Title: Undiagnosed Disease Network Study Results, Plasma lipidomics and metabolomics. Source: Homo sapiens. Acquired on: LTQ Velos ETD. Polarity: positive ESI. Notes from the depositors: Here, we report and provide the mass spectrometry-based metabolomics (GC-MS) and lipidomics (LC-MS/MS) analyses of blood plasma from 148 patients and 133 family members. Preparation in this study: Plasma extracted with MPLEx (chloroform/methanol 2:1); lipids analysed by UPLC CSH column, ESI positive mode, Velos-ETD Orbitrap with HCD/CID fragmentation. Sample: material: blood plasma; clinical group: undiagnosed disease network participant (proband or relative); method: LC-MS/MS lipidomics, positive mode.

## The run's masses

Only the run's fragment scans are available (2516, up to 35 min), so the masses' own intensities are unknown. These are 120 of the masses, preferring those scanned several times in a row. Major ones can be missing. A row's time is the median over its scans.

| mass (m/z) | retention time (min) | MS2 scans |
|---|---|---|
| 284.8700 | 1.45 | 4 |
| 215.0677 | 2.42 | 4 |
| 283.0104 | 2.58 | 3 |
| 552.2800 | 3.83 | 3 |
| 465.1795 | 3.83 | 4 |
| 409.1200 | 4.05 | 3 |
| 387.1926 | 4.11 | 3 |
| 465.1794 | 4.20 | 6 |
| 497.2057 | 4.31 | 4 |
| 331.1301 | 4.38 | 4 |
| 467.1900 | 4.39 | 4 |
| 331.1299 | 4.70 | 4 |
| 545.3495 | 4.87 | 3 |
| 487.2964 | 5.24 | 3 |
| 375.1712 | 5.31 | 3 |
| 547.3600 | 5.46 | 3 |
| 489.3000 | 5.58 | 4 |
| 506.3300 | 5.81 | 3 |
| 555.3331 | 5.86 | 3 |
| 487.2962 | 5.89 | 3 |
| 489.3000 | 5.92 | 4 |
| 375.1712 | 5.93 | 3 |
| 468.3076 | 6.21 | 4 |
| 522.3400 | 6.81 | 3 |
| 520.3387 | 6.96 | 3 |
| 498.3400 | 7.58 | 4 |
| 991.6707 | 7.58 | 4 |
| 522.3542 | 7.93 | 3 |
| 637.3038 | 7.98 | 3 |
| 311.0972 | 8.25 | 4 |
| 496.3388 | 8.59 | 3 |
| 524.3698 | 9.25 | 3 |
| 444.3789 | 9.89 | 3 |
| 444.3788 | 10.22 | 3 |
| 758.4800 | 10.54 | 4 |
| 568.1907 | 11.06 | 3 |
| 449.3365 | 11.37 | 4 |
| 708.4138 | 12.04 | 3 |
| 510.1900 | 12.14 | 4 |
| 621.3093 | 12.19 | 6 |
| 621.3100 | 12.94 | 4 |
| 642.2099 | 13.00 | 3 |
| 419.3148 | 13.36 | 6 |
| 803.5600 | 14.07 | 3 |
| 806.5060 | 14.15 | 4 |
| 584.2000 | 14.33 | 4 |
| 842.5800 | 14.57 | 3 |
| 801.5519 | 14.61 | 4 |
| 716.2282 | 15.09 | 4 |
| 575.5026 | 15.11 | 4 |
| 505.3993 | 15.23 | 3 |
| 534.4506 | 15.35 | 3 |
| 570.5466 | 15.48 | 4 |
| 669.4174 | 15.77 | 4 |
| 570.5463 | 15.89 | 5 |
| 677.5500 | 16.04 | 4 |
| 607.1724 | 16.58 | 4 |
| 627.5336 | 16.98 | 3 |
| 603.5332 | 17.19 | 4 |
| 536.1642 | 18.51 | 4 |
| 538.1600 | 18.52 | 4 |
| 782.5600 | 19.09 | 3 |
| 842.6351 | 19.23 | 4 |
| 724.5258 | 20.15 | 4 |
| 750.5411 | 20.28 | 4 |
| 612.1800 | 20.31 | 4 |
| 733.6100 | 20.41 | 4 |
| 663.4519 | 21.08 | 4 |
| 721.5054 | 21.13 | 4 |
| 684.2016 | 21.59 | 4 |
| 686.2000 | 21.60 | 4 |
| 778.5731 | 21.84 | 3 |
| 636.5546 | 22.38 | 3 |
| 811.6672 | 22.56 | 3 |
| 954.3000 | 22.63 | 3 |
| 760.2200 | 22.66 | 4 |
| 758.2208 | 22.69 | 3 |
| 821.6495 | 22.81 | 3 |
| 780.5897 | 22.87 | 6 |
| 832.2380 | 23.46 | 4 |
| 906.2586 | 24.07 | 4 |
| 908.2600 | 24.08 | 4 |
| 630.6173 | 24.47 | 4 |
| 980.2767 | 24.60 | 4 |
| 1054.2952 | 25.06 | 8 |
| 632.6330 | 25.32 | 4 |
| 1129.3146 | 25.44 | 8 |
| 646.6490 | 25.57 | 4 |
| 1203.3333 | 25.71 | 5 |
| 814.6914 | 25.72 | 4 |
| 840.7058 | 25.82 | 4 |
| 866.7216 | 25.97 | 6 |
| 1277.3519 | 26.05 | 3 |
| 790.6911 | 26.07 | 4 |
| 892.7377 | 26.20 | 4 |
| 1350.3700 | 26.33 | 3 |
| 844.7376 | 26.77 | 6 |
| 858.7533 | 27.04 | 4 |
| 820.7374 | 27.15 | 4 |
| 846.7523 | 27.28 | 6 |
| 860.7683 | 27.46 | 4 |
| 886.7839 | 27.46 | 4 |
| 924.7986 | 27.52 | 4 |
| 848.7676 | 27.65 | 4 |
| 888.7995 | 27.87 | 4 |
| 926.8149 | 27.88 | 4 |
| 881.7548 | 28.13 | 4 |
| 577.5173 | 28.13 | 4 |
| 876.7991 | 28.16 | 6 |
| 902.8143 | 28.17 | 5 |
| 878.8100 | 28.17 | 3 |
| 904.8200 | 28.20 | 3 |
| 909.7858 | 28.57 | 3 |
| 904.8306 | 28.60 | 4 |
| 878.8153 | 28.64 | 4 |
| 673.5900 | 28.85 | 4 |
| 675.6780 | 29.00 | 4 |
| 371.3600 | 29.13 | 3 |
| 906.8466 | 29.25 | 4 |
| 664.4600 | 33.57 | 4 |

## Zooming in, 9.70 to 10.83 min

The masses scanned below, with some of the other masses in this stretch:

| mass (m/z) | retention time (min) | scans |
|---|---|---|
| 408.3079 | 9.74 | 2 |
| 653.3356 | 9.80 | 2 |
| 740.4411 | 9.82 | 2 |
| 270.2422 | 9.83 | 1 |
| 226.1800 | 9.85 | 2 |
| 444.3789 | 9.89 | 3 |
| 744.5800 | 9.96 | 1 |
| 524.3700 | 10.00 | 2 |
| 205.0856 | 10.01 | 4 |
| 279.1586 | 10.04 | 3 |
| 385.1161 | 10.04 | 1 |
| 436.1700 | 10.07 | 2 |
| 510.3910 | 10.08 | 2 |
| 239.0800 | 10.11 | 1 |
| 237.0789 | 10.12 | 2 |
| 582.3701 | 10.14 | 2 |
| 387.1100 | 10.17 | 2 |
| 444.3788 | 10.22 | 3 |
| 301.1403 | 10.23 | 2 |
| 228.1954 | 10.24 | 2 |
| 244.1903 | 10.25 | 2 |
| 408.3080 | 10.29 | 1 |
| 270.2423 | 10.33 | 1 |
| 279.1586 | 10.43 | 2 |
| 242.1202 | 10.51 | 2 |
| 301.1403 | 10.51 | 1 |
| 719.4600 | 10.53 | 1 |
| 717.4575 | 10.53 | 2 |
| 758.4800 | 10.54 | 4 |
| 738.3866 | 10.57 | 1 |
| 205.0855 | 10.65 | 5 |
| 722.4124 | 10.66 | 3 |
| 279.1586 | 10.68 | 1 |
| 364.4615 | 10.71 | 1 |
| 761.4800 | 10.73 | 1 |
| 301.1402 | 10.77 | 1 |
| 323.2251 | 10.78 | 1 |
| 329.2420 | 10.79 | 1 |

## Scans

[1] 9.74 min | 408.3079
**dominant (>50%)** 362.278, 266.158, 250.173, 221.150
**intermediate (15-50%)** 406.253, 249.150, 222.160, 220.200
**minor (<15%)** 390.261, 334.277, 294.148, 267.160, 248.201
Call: Tentative composition C22H43NNaO4+. Another ion of the same compound would help confirm this. Much of the strong signal is not assigned to this ion.

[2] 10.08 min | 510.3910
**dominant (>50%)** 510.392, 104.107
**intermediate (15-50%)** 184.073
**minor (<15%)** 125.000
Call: Probably LPC O-18:0, C26H56NO6P, as [M+H]+.
Annotated peaks: 104.107 = C5H14NO+; 125.000 = C2H6O4P+; 184.073 = C5H15NO4P+; 510.392 = C26H57NO6P+ precursor

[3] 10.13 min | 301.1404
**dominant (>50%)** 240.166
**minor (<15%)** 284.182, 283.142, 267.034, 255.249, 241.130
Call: The ion is C16H22NaO4+. Another ion of the same compound would help confirm this.

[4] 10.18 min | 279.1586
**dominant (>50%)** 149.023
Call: [M+H]+ of C16H22O4; a weak lead is Dibutyl phthalate, CCCCOC(=O)c1ccccc1C(=O)OCCCC or something close to it. Likely class: Benzene and substituted derivatives.
Annotated peaks: 149.023 = C8H5O3+

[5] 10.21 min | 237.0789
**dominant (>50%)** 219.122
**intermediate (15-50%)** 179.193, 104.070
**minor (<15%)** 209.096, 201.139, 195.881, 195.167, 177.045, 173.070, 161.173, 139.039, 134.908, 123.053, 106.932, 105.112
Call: Not annotated.

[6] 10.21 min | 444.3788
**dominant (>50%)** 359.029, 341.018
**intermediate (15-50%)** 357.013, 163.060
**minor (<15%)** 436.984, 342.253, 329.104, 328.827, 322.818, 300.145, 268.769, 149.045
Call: Likely siloxane background ion.

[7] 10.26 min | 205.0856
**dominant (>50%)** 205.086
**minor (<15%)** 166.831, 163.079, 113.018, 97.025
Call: Tentative composition C12H13O3+. This scan alone may not settle the call.

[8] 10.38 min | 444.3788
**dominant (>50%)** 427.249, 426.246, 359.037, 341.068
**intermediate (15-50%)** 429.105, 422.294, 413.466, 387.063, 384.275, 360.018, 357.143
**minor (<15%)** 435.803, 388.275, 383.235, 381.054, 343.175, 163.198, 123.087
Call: Likely siloxane background ion. This scan alone may not settle the call.

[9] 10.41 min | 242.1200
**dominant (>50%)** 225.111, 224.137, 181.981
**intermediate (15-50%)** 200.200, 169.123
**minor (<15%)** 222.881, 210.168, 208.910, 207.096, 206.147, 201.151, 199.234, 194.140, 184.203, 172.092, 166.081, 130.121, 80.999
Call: Tentative composition C12H20NO2S+. This scan alone may not settle the call. Much of the strong signal is not assigned to this ion.

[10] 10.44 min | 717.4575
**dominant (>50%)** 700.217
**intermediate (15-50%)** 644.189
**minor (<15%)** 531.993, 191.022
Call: Tentative composition C42H61N4O6+. This scan alone may not settle the call. Much of the strong signal is not assigned to this ion.

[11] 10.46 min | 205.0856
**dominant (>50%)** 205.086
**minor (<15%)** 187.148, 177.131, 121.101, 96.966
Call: Tentative composition C12H13O3+. This scan alone may not settle the call.

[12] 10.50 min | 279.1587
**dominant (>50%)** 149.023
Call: [M+H]+ of C16H22O4; a weak lead is Dibutyl phthalate, CCCCOC(=O)c1ccccc1C(=O)OCCCC or something close to it. Likely class: Benzene and substituted derivatives.
Annotated peaks: 149.023 = C8H5O3+

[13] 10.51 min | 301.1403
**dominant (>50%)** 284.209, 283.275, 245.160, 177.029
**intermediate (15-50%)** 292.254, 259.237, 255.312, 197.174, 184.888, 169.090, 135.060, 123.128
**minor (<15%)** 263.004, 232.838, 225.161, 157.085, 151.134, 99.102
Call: The ion is C16H22NaO4+. Another ion of the same compound would help confirm this.

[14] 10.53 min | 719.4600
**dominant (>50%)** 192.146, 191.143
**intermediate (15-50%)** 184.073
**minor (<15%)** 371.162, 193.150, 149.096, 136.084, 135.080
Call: Fragments with one fitting formula: 149.096 C10H13O+, 135.080 C9H11O+.

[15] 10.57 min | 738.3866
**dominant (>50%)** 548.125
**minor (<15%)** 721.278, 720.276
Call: Tentative composition C42H57KN3O6+. Another ion of the same compound would help confirm this. Much of the strong signal is not assigned to this ion.

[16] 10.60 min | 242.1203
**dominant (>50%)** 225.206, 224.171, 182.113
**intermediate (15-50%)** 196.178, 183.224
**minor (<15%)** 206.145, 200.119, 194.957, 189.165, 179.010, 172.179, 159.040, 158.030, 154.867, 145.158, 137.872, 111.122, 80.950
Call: Tentative composition C12H20NO2S+. This scan alone may not settle the call. Much of the strong signal is not assigned to this ion.

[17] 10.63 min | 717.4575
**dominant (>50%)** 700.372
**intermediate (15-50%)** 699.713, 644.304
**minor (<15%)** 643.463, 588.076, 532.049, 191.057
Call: Tentative composition C42H61N4O6+. This scan alone may not settle the call. Much of the strong signal is not assigned to this ion.

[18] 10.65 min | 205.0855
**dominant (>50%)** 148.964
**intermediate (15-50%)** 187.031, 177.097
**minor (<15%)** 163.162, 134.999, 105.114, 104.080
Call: Tentative composition C12H13O3+. This scan alone may not settle the call. Much of the strong signal is not assigned to this ion.

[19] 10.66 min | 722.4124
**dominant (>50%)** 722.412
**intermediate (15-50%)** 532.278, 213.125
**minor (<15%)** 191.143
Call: Tentatively Antioxidant TH-1790, Cc1cc(C(C)(C)C)c(O)c(C)c1Cn1c(=O)n(Cc2c(C)cc(C(C)(C)C)c(O)c2C)c(=O)n(Cc2c(C)cc(C(C)(C)C)c(O)c2C)c1=O (C42H57N3O6, [M+Na]+). Likely class: Benzene and substituted derivatives.
Ranked candidates for C42H57N3O6 [M+Na]+: Antioxidant TH-1790, Cc1cc(C(C)(C)C)c(O)c(C)c1Cn1c(=O)n(Cc2c(C)cc(C(C)(C)C)c(O)c2C)c(=O)n(Cc2c(C)cc(C(C)(C)C)c(O)c2C)c1=O: 57%; CCc1cc(Cn2c(=O)n(Cc3cc(CC)c(O)c(C(C)(C)C)c3)c(=O)n(Cc3cc(CC)c(O)c(C(C)(C)C)c3)c2=O)cc(C(C)(C)C)c1O: 4%; CC(C)c1cc(Cn2c(=O)n(Cc3cc(C(C)C)c(O)c(C(C)C)c3)c(=O)n(Cc3cc(C(C)C)c(O)c(C(C)C)c3)c2=O)cc(C(C)C)c1O: 4%; not listed: 35%
Annotated peaks: 191.143 = C13H19O+; 213.125 = C13H18NaO+; 532.278 = C29H39N3NaO5+; 722.412 = C42H57N3NaO6+ precursor

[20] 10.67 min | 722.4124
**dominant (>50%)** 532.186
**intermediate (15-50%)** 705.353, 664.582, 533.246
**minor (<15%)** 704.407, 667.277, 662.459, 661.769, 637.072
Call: Tentative composition C42H57N3NaO6+. This scan alone may not settle the call. Much of the strong signal is not assigned to this ion.

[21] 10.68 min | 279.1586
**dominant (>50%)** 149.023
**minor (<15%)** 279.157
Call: [M+H]+ of C16H22O4; a weak lead is Dibutyl phthalate, CCCCOC(=O)c1ccccc1C(=O)OCCCC or something close to it. Likely class: Benzene and substituted derivatives.
Annotated peaks: 149.023 = C8H5O3+; 279.157 = C16H23O4+ precursor

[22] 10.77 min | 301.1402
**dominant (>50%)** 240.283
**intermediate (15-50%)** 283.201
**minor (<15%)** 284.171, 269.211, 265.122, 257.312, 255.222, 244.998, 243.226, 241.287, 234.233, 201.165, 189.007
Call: Tentative composition C16H22NaO4+. This scan alone may not settle the call.

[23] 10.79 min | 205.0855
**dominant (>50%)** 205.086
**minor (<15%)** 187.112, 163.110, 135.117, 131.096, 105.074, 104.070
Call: Tentative composition C12H13O3+. This scan alone may not settle the call.

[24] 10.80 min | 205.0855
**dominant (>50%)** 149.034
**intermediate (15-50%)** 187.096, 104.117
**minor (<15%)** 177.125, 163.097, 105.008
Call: Tentative composition C12H13O3+. Much of the strong signal is not assigned to this ion.

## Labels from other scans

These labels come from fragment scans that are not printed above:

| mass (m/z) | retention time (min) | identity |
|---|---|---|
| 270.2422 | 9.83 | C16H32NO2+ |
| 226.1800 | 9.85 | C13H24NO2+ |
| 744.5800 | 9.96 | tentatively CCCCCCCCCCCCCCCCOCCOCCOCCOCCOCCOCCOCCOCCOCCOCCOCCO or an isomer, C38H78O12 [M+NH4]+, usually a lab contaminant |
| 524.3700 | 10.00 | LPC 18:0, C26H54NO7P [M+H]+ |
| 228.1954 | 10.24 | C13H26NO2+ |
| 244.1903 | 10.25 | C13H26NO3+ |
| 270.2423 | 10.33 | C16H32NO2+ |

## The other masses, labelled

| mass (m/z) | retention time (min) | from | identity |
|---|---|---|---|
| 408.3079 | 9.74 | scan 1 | tentatively C22H43NNaO4+ (the spectrum may be mixed) |
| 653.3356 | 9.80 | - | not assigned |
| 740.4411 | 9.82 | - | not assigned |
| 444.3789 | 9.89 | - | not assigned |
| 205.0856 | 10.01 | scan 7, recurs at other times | tentatively C12H13O3+ (perhaps background, or a peak's tail) |
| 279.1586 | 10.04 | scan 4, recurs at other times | tentatively Dibutyl phthalate or an isomer, C16H22O4 [M+H]+, usually a lab contaminant (perhaps background, or a peak's tail) |
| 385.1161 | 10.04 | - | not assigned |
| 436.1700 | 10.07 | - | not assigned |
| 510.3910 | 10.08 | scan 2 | likely LPC O-18:0, C26H56NO6P [M+H]+ |
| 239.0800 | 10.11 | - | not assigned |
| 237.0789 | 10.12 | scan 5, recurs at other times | not assigned (perhaps background, or a peak's tail) |
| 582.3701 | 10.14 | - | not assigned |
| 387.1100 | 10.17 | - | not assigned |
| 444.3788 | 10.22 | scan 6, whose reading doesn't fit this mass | not assigned |
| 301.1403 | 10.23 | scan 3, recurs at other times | probably C16H22NaO4+ (perhaps background, or a peak's tail) |
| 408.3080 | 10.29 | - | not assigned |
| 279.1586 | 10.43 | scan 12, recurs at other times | tentatively Dibutyl phthalate or an isomer, C16H22O4 [M+H]+, usually a lab contaminant (perhaps background, or a peak's tail) |
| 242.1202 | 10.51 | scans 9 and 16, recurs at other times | tentatively C12H20NO2S+ (the spectrum may be mixed) (perhaps background, or a peak's tail) |
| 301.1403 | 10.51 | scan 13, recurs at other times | probably C16H22NaO4+ (perhaps background, or a peak's tail) |
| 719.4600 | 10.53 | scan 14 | not assigned |
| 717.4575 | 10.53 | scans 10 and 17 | tentatively C42H61N4O6+ (the spectrum may be mixed) |
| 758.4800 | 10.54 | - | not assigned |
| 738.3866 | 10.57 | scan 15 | tentatively C42H57KN3O6+ (the spectrum may be mixed) |
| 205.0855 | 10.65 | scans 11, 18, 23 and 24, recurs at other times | tentatively C12H13O3+ (perhaps background, or a peak's tail) |
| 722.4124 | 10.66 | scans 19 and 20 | tentatively Antioxidant TH-1790, C42H57N3O6 [M+Na]+, usually a lab contaminant |
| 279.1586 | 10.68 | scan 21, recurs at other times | tentatively Dibutyl phthalate or an isomer, C16H22O4 [M+H]+, usually a lab contaminant (perhaps background, or a peak's tail) |
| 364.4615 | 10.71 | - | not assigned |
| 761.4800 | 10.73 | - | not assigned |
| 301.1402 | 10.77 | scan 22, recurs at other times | tentatively C16H22NaO4+ (perhaps background, or a peak's tail) |
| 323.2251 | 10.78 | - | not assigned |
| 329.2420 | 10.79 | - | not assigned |